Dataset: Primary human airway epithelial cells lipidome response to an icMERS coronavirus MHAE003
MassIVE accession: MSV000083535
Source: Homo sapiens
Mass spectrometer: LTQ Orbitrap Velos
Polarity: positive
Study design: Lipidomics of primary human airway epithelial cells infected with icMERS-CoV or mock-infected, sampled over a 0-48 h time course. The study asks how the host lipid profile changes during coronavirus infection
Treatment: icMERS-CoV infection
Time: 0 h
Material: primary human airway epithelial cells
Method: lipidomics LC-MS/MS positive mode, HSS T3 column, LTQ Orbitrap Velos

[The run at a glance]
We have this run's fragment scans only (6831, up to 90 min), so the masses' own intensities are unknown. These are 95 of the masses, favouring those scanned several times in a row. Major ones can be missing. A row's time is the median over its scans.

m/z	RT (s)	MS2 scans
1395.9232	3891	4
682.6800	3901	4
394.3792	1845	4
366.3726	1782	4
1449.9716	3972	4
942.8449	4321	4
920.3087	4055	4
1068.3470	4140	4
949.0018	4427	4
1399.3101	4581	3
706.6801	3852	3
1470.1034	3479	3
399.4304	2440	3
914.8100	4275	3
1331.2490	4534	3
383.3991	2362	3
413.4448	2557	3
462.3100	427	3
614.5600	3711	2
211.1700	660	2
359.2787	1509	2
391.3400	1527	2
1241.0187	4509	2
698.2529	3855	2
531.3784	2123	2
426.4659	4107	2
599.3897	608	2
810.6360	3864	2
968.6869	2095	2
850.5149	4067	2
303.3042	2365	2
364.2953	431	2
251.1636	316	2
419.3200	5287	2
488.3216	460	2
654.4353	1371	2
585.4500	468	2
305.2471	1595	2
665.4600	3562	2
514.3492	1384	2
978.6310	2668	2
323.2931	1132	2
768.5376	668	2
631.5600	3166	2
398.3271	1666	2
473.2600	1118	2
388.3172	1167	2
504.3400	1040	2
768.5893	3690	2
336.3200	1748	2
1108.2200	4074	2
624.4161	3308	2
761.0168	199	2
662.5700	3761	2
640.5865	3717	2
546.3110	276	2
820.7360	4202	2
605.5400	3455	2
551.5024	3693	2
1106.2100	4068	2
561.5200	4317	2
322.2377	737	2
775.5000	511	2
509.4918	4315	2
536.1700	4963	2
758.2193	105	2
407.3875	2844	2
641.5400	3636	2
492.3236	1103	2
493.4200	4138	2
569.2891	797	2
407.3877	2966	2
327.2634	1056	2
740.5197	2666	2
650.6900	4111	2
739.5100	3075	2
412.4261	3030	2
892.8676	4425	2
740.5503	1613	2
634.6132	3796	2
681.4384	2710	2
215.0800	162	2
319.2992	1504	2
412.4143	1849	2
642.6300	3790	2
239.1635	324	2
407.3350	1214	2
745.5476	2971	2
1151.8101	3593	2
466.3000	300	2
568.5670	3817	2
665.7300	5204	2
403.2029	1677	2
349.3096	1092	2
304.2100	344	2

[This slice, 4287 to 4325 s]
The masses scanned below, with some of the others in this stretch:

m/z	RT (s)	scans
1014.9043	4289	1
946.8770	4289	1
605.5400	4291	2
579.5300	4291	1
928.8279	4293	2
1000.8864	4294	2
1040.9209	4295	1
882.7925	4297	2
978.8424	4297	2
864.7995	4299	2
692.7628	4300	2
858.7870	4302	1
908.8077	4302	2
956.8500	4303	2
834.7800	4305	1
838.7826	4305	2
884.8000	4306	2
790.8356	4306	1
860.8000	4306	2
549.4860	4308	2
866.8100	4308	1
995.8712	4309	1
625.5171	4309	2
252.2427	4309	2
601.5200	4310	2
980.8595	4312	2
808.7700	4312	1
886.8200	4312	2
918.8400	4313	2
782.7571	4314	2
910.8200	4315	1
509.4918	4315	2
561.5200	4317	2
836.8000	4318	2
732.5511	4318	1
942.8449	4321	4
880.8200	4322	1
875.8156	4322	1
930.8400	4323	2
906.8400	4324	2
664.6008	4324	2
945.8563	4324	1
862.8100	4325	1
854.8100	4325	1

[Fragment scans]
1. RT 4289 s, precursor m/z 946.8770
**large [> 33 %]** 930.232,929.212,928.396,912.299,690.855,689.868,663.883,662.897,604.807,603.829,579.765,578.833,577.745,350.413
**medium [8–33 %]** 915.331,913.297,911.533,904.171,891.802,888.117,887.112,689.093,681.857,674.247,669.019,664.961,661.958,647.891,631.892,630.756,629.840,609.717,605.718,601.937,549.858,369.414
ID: Best ion formula, uncertain: C60H116NO6+.

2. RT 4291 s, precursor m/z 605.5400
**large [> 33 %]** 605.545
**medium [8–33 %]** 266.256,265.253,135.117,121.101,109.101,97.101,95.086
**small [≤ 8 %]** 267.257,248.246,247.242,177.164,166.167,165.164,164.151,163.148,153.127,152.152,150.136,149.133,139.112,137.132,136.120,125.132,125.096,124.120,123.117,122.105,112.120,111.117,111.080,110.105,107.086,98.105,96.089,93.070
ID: Best ion formula, uncertain: C39H71O4+. What was isolated is the M+2 isotope of that ion. Confidence 0.55.

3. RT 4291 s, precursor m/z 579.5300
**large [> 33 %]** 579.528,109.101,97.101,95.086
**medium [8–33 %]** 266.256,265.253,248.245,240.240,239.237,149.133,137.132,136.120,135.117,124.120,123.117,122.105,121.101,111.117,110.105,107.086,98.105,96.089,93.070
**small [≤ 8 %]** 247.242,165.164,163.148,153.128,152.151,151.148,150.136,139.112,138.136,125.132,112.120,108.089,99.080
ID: Small ions: 165.164 C12H21+, 163.148 C12H19+, 151.148 C11H19+, 149.133 C11H17+, 137.132 C10H17+, 135.117 C10H15+, 123.117 C9H15+, 121.101 C9H13+, 111.117 C8H15+, 109.101 C8H13+, 107.086 C8H11+, 97.101 C7H13+, 95.086 C7H11+, 93.070 C7H9+. Formula: undetermined. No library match.

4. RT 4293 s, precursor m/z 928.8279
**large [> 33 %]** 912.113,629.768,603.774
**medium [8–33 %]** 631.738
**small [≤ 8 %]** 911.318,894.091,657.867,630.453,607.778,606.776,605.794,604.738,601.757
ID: Best ion formula, uncertain: C59H110NO6+.

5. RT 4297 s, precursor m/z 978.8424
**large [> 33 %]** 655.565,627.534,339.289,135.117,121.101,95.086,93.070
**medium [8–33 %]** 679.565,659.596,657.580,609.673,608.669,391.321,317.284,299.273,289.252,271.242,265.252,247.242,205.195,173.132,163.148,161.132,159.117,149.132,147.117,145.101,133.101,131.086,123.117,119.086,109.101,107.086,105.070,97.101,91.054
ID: Ion formula C63H112NO6+; adduct and structure open. Confidence 1.00.
Annotated peaks: 91.054 = C7H7+; 93.070 = C7H9+; 95.086 = C7H11+; 97.101 = C7H13+; 105.070 = C8H9+; 107.086 = C8H11+; 109.101 = C8H13+; 119.086 = C9H11+; 121.101 = C9H13+; 123.117 = C9H15+; 131.086 = C10H11+; 133.101 = C10H13+; 135.117 = C10H15+; 145.101 = C11H13+; 147.117 = C11H15+; 149.132 = C11H17+; 159.117 = C12H15+; 161.132 = C12H17+; 163.148 = C12H19+; 173.132 = C13H17+; 205.195 = C15H25+; 247.242 = C18H31+; 265.252 = C18H33O+; 271.242 = C20H31+; 289.252 = C20H33O+; 299.273 = C22H35+; 317.284 = C22H37O+; 339.289 = C21H39O3+; 391.321 = C25H43O3+; 608.669 = C41H86NO+; 627.534 = C41H71O4+; 655.565 = C43H75O4+; 657.580 = C43H77O4+; 659.596 = C43H79O4+; 679.565 = C45H75O4+

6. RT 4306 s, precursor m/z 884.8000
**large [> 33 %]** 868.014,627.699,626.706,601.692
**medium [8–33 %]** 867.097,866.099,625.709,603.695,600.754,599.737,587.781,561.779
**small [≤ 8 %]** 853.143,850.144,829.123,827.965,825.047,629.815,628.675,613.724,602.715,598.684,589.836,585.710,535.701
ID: Best ion formula, uncertain: C57H106NO5+. This scan alone may not settle the call.

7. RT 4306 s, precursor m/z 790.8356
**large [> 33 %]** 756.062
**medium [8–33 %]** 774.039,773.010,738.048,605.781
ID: Best ion formula, uncertain: C53H108NO2+. This scan alone may not settle the call. Some main peaks are unassigned, so the spectrum may be mixed.

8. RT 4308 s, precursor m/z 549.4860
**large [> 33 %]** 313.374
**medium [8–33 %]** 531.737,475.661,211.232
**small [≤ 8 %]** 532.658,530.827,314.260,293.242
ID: Ion formula C35H65O4+; adduct and structure open. This scan alone may not settle the call.

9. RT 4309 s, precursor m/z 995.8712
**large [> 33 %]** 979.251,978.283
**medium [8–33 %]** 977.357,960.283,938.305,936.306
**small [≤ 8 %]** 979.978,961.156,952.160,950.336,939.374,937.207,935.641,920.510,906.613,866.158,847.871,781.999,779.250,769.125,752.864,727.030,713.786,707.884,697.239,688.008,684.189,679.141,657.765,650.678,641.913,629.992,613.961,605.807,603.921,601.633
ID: Best ion formula, uncertain: C63H115N2O6+. This ion alone may not settle the call.

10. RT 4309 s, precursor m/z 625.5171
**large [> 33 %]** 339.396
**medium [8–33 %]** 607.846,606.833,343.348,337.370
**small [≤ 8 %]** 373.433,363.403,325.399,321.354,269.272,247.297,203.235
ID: Ion formula C41H69O4+; adduct and structure open. This scan alone may not settle the call.

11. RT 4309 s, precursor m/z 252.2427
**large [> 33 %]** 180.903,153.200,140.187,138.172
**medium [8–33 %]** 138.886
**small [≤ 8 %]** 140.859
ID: Ion formula C15H30N3+; adduct and structure open. This scan alone may not settle the call. Some main peaks are unassigned, so the spectrum may be mixed.

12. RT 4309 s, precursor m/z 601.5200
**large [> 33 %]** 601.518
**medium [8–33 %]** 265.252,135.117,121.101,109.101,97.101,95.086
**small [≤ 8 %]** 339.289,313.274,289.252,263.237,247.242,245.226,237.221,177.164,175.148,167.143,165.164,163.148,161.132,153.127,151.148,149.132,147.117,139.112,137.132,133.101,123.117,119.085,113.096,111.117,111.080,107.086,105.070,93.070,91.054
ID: Likely formula C39H70O5 ([M+H-H2O]+, ion C39H69O4+). Confidence 0.84.
Annotated peaks: 91.054 = C7H7+; 93.070 = C7H9+; 95.086 = C7H11+; 97.101 = C7H13+; 105.070 = C8H9+; 107.086 = C8H11+; 109.101 = C8H13+; 111.080 = C7H11O+; 111.117 = C8H15+; 113.096 = C7H13O+; 119.085 = C9H11+; 121.101 = C9H13+; 123.117 = C9H15+; 133.101 = C10H13+; 135.117 = C10H15+; 137.132 = C10H17+; 139.112 = C9H15O+; 147.117 = C11H15+; 149.132 = C11H17+; 151.148 = C11H19+; 153.127 = C10H17O+; 161.132 = C12H17+; 163.148 = C12H19+; 165.164 = C12H21+; 167.143 = C11H19O+; 175.148 = C13H19+; 177.164 = C13H21+; 237.221 = C16H29O+; 245.226 = C18H29+; 247.242 = C18H31+; 263.237 = C18H31O+; 265.252 = C18H33O+; 289.252 = C20H33O+; 313.274 = C19H37O3+; 339.289 = C21H39O3+; 601.518 = precursor

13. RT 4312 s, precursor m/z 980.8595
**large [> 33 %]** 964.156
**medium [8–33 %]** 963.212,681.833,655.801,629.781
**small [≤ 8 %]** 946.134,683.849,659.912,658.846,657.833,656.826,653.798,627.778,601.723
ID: Best ion formula, uncertain: C63H114NO6+. This scan alone may not settle the call. Some main peaks are unassigned, so the spectrum may be mixed.

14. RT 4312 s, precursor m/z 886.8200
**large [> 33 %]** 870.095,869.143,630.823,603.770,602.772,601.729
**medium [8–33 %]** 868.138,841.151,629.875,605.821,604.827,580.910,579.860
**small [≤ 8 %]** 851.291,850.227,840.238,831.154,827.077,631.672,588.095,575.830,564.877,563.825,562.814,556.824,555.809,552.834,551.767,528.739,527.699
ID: Best ion formula, uncertain: C57H108NO5+. This scan alone may not settle the call.

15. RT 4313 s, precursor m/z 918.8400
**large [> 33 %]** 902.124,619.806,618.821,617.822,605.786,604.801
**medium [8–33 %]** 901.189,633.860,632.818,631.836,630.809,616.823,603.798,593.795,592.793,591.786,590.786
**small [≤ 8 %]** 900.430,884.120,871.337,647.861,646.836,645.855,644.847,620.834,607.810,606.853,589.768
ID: Best ion formula, uncertain: C58H110NO6+. What was isolated is the M+2 isotope of that ion.

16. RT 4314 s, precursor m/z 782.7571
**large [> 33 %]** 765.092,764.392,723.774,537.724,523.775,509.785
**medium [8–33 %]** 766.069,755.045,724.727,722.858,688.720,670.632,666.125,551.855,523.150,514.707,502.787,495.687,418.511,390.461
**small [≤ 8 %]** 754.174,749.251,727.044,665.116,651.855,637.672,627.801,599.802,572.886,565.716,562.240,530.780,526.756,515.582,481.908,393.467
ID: Best ion formula, uncertain: C49H100NO5+. This scan alone may not settle the call.

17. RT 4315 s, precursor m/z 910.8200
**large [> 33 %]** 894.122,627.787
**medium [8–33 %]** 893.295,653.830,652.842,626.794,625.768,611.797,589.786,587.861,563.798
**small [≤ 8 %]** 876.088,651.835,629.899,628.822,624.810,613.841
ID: Best ion formula, uncertain: C59H108NO5+. This scan alone may not settle the call.

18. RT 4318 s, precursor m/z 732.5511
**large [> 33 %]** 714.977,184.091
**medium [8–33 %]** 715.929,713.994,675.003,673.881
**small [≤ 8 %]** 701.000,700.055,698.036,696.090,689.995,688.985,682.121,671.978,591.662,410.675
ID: Best ion formula, uncertain: C40H79NO8P+. Some main peaks are unassigned, so the spectrum may be mixed.

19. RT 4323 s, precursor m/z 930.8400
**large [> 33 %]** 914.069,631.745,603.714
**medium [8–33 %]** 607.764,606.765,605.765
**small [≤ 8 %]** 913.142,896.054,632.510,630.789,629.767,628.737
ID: Best ion formula, uncertain: C59H110NO6+. What was isolated is the M+2 isotope of that ion.

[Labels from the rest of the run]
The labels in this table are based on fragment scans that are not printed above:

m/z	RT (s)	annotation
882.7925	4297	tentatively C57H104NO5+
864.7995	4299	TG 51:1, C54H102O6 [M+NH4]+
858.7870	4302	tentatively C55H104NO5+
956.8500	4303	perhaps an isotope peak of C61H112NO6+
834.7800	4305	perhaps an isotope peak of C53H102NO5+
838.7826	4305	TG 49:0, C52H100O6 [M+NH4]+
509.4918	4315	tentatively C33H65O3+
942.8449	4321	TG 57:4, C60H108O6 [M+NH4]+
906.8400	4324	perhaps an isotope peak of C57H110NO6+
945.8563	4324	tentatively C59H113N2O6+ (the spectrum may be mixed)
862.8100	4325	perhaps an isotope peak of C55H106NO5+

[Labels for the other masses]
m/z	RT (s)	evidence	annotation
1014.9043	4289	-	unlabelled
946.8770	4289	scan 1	tentatively C60H116NO6+
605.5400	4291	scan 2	perhaps an isotope peak of C39H71O4+
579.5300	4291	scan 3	unlabelled
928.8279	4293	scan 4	tentatively C59H110NO6+
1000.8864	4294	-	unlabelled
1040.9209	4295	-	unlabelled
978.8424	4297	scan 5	C63H112NO6+
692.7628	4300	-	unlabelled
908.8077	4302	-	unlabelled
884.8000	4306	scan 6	tentatively C57H106NO5+
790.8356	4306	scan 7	tentatively C53H108NO2+ (the spectrum may be mixed)
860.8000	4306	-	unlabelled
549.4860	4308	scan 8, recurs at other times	probably C35H65O4+ (perhaps background, or a peak's tail)
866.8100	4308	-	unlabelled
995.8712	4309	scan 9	tentatively C63H115N2O6+
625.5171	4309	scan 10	probably C41H69O4+
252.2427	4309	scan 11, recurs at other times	probably C15H30N3+ (the spectrum may be mixed) (perhaps background, or a peak's tail)
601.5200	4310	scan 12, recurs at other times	probably C39H70O5 [M+H-H2O]+ (perhaps background, or a peak's tail)
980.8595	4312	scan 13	tentatively C63H114NO6+ (the spectrum may be mixed)
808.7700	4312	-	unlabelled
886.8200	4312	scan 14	tentatively C57H108NO5+
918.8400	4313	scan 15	perhaps an isotope peak of C58H110NO6+
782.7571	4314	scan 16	tentatively C49H100NO5+
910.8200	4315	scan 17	tentatively C59H108NO5+
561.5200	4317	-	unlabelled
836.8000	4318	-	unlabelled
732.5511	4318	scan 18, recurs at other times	tentatively C40H79NO8P+ (the spectrum may be mixed) (perhaps background, or a peak's tail)
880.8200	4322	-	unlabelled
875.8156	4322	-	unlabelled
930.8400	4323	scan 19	perhaps an isotope peak of C59H110NO6+
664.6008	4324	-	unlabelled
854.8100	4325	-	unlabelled